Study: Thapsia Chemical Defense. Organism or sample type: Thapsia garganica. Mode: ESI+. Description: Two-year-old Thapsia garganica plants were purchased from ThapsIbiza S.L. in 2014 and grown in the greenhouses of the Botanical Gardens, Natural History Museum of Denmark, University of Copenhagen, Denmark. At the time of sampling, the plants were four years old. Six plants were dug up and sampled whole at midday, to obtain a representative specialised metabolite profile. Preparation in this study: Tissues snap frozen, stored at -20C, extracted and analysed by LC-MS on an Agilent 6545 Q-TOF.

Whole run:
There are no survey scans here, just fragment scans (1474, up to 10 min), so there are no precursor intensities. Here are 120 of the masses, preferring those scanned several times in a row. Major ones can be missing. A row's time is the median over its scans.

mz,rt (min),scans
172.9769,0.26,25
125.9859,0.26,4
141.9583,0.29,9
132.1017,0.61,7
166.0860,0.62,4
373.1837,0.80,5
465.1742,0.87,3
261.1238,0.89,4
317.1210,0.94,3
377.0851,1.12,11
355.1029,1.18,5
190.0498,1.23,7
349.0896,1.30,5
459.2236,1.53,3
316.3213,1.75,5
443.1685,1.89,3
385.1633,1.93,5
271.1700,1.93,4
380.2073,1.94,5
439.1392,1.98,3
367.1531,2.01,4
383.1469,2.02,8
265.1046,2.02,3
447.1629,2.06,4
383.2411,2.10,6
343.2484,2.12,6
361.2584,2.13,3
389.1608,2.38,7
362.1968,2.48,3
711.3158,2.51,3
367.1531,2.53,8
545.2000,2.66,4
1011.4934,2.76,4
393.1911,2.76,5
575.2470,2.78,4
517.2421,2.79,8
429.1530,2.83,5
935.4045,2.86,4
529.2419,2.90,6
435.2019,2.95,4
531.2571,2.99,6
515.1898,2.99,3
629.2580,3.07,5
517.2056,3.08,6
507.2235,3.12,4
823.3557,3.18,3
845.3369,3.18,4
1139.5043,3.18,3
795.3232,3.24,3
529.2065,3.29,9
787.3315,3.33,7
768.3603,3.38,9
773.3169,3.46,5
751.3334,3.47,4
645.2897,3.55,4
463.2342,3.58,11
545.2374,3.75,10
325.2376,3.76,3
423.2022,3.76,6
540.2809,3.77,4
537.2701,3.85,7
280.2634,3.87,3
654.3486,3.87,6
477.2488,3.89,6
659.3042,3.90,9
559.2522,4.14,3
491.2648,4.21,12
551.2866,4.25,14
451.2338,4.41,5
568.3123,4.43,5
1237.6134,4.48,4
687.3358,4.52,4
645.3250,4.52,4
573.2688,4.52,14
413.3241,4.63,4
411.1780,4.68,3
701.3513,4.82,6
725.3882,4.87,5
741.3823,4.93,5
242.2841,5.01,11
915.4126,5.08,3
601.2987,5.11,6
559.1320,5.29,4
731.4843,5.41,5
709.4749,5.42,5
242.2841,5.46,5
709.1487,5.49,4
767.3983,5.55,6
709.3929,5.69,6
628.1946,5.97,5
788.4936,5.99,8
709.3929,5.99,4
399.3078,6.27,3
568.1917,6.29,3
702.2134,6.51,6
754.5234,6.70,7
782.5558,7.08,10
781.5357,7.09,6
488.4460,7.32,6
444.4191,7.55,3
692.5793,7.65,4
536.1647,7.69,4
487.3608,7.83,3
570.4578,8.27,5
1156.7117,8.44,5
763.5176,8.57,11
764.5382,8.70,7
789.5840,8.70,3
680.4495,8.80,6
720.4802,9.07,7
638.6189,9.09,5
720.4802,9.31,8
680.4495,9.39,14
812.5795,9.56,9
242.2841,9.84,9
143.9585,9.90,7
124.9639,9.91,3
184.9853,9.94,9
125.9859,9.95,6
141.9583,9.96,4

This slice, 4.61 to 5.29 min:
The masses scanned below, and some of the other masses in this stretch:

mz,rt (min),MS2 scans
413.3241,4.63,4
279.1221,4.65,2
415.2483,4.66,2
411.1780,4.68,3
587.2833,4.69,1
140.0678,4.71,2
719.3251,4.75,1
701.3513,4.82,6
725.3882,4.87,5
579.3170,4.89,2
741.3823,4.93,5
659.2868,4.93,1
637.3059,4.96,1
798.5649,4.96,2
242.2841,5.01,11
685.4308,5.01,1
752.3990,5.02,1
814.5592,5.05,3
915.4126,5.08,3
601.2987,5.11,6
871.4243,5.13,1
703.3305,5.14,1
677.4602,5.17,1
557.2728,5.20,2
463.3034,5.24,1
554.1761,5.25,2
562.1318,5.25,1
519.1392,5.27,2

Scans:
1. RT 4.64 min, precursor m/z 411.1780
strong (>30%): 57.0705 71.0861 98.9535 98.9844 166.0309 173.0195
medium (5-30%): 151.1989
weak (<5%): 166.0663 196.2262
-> Ion formula probably C22H28NaO6+. This scan alone may not settle the call. Confidence 0.78.
Peak assignments:
- 57.0705 C4H9+
- 71.0861 C5H11+
- 173.0195 C8H6NaO3+

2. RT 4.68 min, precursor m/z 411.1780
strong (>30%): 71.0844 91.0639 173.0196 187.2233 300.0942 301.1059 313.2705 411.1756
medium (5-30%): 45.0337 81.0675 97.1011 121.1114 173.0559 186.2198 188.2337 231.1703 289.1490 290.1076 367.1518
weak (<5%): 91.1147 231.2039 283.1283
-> Ion formula probably C22H28NaO6+. Confidence 0.72.
Peak assignments:
- 45.0337 C2H5O+
- 71.0844 C5H11+
- 97.1011 C7H13+
- 173.0196 C8H6NaO3+
- 173.0559 C9H10NaO2+
- 231.1703 C14H24NaO+
- 283.1283 C16H20NaO3+
- 301.1059 C17H17O5+
- 411.1756 C22H28NaO6+ precursor

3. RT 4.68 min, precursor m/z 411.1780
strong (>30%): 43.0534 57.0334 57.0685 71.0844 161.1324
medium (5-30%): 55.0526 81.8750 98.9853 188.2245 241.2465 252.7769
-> Ion formula probably C22H28NaO6+. This scan alone may not settle the call. Confidence 0.79.
Peak assignments:
- 43.0534 C3H7+
- 57.0334 C3H5O+
- 71.0844 C5H11+
- 161.1324 C12H17+

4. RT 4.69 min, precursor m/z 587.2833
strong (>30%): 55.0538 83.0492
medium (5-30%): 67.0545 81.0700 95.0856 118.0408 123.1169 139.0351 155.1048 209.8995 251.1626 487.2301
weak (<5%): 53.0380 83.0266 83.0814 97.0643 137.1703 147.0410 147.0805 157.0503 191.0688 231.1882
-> Ion formula probably C30H44NaO10+. Confidence 0.89.
Peak assignments:
- 53.0380 C4H5+
- 55.0538 C4H7+
- 67.0545 C5H7+
- 81.0700 C6H9+
- 83.0492 C5H7O+
- 95.0856 C7H11+
- 123.1169 C9H15+
- 147.0805 C10H11O+
- 155.1048 C7H16NaO2+

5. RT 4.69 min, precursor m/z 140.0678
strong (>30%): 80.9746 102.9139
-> Ion formula probably C5H11NNaO2+. This ion alone may not settle the call. Some main peaks are unassigned, so the spectrum may be mixed.

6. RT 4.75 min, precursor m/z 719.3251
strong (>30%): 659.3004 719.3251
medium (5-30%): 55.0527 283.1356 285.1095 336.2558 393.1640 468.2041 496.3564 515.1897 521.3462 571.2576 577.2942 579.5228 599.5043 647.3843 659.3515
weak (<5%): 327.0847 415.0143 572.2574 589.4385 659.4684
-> Ion formula probably C35H52NaO14+. Confidence 0.79.
Peak assignments:
- 285.1095 C15H18NaO4+
- 415.0143 C15H11O14+
- 496.3564 C32H48O4+•
- 515.1897 C25H32NaO10+
- 572.2574 C29H41NaO10+•
- 577.2942 C29H46NaO10+
- 659.3004 C33H48NaO12+
- 719.3251 C35H52NaO14+ precursor

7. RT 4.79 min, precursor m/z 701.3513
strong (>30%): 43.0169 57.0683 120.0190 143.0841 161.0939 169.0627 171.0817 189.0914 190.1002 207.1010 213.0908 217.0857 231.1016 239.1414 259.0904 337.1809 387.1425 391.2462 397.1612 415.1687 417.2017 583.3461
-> Ion formula probably C36H54NaO12+. This scan alone may not settle the call. Confidence 0.86.
Peak assignments:
- 43.0169 C2H3O+
- 161.0939 C9H14NaO+
- 169.0627 C10H10NaO+
- 189.0914 C12H13O2+
- 207.1010 C12H15O3+
- 213.0908 C14H13O2+
- 217.0857 C13H13O3+
- 231.1016 C14H15O3+
- 337.1809 C22H25O3+
- 397.1612 C21H26NaO6+
- 417.2017 C25H30NaO4+

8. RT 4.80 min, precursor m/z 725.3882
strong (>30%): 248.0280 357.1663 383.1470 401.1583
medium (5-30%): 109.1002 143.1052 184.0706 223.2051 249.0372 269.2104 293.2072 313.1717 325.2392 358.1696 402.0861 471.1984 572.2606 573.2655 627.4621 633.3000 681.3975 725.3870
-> Precursor loses CO2 to 681.3975. Low-mass fragments fit 109.1002 C8H13+.

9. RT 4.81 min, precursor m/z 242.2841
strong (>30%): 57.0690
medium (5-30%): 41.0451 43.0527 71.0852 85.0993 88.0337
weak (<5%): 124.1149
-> Composition C16H36N+; not identified further. This scan alone may not settle the call. Confidence 0.98.
Peak assignments:
- 57.0690 C4H9+
- 71.0852 C5H11+

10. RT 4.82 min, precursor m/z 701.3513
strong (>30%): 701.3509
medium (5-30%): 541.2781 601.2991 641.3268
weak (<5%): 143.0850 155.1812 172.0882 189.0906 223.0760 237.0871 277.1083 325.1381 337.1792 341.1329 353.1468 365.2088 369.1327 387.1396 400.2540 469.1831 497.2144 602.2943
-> Ion C36H54NaO12+, likely [M+Na]+ of C36H54O12; structure open. Confidence 0.84.
Structure candidates for C36H54O12 [M+Na]+, most likely first:
- CC=C(C)C(=O)OC1C(C)=C2C(C1OC(=O)CCCCCCCCC)C(C)(OC(C)=O)CC(OC(=O)CCC)C1(O)C2OC(=O)C1(C)O (in silico) (11%)
- CC=C(C)C(=O)OC1C(C)=C2C(C1OC(=O)CCCCCCC)C(C)(OC(=O)CCC)CC(OC(=O)CCC)C1(O)C2OC(=O)C1(C)O (9%)
- CC=C(C)C(=O)OC1C(C)=C2C(C1OC(=O)CCCCC(C)CC)C(C)(OC(C)=O)CC(OC(=O)C(C)CC)C1(O)C2OC(=O)C1(C)O (6%)
- none of these (74%)
Peak assignments:
- 143.0850 C11H11+
- 172.0882 C12H12O+•
- 189.0906 C12H13O2+
- 223.0760 C15H11O2+
- 237.0871 C14H14NaO2+
- 337.1792 C22H25O3+
- 341.1329 C27H17+
- 369.1327 C21H21O6+
- 387.1396 C19H24NaO7+
- 469.1831 C24H30NaO8+
- 497.2144 C26H34NaO8+
- 641.3268 C34H50NaO10+
- 701.3509 C36H54NaO12+ precursor

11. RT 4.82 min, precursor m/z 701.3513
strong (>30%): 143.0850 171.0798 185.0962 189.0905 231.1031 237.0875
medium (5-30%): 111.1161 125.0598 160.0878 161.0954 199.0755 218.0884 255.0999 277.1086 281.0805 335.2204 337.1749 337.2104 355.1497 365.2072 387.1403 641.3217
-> Ion formula probably C36H54NaO12+. This scan alone may not settle the call. Confidence 0.87.
Peak assignments:
- 111.1161 C8H15+
- 125.0598 C7H9O2+
- 143.0850 C11H11+
- 160.0878 C11H12O+•
- 161.0954 C11H13O+
- 171.0798 C12H11O+
- 185.0962 C13H13O+
- 189.0905 C12H13O2+
- 199.0755 C13H11O2+
- 237.0875 C14H14NaO2+
- 281.0805 C17H13O4+
- 337.1749 C20H26NaO3+
- 355.1497 C19H24NaO5+
- 365.2072 C22H30NaO3+
- 387.1403 C19H24NaO7+

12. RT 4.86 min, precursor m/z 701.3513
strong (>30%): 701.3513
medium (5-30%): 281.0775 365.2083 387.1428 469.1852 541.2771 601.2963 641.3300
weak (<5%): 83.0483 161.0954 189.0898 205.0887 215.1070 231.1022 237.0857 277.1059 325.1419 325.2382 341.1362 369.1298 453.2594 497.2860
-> Ion C36H54NaO12+, likely [M+Na]+ of C36H54O12; structure open. Confidence 0.87.
Structure candidates for C36H54O12 [M+Na]+, most likely first:
- CC=C(C)C(=O)OC1C(C)=C2C(C1OC(=O)CCCCCCCCC)C(C)(OC(C)=O)CC(OC(=O)CCC)C1(O)C2OC(=O)C1(C)O (in silico) (11%)
- CC=C(C)C(=O)OC1C(C)=C2C(C1OC(=O)CCCCCCC)C(C)(OC(=O)CCC)CC(OC(=O)CCC)C1(O)C2OC(=O)C1(C)O (9%)
- CC=C(C)C(=O)OC1C(C)=C2C(C1OC(=O)CCCCC(C)CC)C(C)(OC(C)=O)CC(OC(=O)C(C)CC)C1(O)C2OC(=O)C1(C)O (6%)
- none of these (74%)
Peak assignments:
- 83.0483 C5H7O+
- 161.0954 C11H13O+
- 189.0898 C12H13O2+
- 215.1070 C14H15O2+
- 231.1022 C14H15O3+
- 277.1059 C15H17O5+
- 281.0775 C15H14NaO4+
- 325.2382 C19H33O4+
- 369.1298 C19H22NaO6+
- 387.1428 C21H23O7+
- 453.2594 C26H38NaO5+
- 701.3513 C36H54NaO12+ precursor

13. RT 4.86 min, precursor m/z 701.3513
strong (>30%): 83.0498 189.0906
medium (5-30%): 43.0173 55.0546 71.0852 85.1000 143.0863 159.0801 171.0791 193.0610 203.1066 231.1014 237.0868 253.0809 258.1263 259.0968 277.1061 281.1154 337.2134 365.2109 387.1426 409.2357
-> Ion formula probably C36H54NaO12+. This scan alone may not settle the call. Confidence 0.84.
Peak assignments:
- 43.0173 C2H3O+
- 55.0546 C4H7+
- 71.0852 C5H11+
- 83.0498 C5H7O+
- 85.1000 C6H13+
- 159.0801 C11H11O+
- 171.0791 C12H11O+
- 189.0906 C12H13O2+
- 193.0610 C12H10NaO+
- 203.1066 C13H15O2+
- 231.1014 C14H15O3+
- 237.0868 C14H14NaO2+
- 259.0968 C15H15O4+
- 277.1061 C15H17O5+
- 337.2134 C21H30NaO2+
- 365.2109 C24H29O3+

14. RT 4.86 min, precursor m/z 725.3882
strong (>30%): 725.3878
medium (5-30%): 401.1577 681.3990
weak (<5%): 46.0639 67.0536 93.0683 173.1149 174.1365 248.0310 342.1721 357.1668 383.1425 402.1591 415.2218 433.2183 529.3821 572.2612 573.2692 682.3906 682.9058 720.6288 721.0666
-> Precursor loses CO2 to 681.3990. Low-mass fragments fit 67.0536 C5H7+.

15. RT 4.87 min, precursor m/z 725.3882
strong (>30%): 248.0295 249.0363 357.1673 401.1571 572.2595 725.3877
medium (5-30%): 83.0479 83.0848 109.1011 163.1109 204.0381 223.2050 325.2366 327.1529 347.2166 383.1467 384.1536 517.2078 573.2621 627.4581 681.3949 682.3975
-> Precursor loses CO2 to 681.3949. Low-mass fragments fit 109.1011 C8H13+, 83.0848 C6H11+.

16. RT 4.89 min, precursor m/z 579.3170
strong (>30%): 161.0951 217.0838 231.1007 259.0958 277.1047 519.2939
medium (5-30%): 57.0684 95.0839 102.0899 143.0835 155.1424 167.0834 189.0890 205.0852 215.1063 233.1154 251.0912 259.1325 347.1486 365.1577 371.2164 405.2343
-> Ion C31H47O10+, likely [M+H]+ of C31H46O10; structure open. Confidence 0.74.
Peak assignments:
- 155.1424 C10H19O+
- 161.0951 C11H13O+
- 205.0852 C12H13O3+
- 215.1063 C14H15O2+
- 231.1007 C14H15O3+
- 233.1154 C14H17O3+
- 251.0912 C13H15O5+
- 259.0958 C15H15O4+
- 259.1325 C16H19O3+
- 347.1486 C19H23O6+
- 365.1577 C19H25O7+
- 519.2939 C29H43O8+

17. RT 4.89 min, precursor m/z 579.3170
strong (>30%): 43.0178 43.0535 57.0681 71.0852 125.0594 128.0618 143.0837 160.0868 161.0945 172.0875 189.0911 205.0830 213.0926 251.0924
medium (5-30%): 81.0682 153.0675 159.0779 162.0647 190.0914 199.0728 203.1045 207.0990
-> Ion formula probably C31H47O10+. This scan alone may not settle the call.

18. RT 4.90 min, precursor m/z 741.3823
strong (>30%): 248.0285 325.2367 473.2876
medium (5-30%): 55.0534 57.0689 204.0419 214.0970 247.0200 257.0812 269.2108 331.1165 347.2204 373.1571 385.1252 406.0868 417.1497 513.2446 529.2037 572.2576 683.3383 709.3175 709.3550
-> Precursor loses CH4O to 709.3550. Low-mass fragments fit 57.0689 C4H9+, 55.0534 C4H7+. Candidate ion formulas, none certain: C39H58NaO12+ 0.14.

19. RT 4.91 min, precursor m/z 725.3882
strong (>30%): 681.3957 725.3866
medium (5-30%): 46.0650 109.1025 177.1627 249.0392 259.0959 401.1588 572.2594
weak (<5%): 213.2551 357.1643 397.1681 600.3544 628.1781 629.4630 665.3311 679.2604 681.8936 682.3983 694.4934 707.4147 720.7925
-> Precursor loses CO2 to 681.3957. Low-mass fragments fit 46.0650 C2H8N+.

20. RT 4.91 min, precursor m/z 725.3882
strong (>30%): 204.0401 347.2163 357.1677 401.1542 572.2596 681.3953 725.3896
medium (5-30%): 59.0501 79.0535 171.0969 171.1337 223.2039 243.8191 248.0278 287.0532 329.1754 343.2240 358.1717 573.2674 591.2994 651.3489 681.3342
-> Precursor loses CO2 to 681.3953. Low-mass fragments fit 79.0535 C6H7+.

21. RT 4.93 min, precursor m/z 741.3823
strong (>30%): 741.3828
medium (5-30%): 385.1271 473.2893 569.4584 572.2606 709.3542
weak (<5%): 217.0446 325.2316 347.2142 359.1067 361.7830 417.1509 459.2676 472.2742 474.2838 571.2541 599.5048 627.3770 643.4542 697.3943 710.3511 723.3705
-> Precursor loses CH4O to 709.3542.

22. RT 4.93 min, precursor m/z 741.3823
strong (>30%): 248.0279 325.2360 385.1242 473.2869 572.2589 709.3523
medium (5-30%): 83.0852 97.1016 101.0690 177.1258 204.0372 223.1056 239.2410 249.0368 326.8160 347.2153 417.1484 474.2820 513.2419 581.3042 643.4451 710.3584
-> Ion formula probably C39H58NaO12+. Confidence 0.66.
Peak assignments:
- 83.0852 C6H11+
- 97.1016 C7H13+
- 248.0279 C10H9NaO6+•
- 249.0368 C10H10NaO6+
- 385.1242 C19H22NaO7+
- 513.2419 C27H38NaO8+
- 581.3042 C32H46NaO8+
- 709.3523 C38H54NaO11+

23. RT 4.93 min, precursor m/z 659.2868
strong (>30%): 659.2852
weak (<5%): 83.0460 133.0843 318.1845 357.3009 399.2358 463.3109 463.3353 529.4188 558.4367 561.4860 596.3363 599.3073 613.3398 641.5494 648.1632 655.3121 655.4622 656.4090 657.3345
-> Ion formula probably C33H50NaO8P2+. This ion alone may not settle the call.

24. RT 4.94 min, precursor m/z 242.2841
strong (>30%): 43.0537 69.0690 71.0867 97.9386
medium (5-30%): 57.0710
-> Composition C16H36N+; not identified further.

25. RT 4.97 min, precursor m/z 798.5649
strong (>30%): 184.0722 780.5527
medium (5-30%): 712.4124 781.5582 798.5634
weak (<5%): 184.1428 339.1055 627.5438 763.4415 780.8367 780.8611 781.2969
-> Ion C44H81NO9P+, likely [M+H]+ of C44H80NO9P; structure open. Confidence 0.85. Class: Glycerophospholipids.
Peak assignments:
- 184.0722 C5H15NO4P+
- 780.5527 C44H79NO8P+
- 798.5634 C44H81NO9P+ precursor

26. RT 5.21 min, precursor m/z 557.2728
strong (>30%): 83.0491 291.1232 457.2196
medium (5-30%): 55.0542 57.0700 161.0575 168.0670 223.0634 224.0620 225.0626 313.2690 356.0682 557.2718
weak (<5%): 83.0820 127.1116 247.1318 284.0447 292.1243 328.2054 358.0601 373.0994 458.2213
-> Ion C29H42NaO9+, likely [M+Na]+ of C29H42O9; structure open. Confidence 0.91.
Peak assignments:
- 55.0542 C4H7+
- 57.0700 C4H9+
- 83.0491 C5H7O+
- 127.1116 C8H15O+
- 161.0575 C8H10NaO2+
- 247.1318 C15H19O3+
- 291.1232 C16H19O5+
- 557.2718 C29H42NaO9+ precursor

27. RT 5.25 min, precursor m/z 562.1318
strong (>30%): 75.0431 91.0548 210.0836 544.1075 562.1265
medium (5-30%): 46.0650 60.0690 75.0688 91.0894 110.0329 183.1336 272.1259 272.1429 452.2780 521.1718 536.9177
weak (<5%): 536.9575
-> Low-mass fragments fit 91.0548 C7H7+, 75.0431 C3H7O2+, 46.0650 C2H8N+.

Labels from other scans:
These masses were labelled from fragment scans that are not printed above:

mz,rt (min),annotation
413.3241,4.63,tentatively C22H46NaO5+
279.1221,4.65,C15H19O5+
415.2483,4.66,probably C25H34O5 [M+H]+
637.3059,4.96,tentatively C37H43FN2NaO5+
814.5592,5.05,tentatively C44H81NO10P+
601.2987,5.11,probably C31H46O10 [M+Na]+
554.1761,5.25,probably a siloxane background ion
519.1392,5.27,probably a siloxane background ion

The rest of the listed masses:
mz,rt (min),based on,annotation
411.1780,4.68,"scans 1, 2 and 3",tentatively C22H28NaO6+
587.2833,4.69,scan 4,tentatively C30H44NaO10+
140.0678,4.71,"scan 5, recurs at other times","tentatively C5H11NNaO2+ (the spectrum may be mixed) (perhaps background, or a peak's tail)"
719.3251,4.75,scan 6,tentatively C35H52NaO14+
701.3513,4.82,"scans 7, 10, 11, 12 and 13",probably C36H54O12 [M+Na]+
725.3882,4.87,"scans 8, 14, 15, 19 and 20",unknown
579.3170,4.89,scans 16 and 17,probably C31H46O10 [M+H]+
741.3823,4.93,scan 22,tentatively C39H58NaO12+
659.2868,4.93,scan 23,tentatively C33H50NaO8P2+
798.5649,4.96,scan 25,probably C44H80NO9P [M+H]+
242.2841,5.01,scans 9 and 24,probably C16H36N+
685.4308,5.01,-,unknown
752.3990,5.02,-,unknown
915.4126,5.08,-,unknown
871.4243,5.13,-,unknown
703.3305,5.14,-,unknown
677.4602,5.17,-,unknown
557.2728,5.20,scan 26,probably C29H42O9 [M+Na]+
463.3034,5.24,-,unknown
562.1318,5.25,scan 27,unknown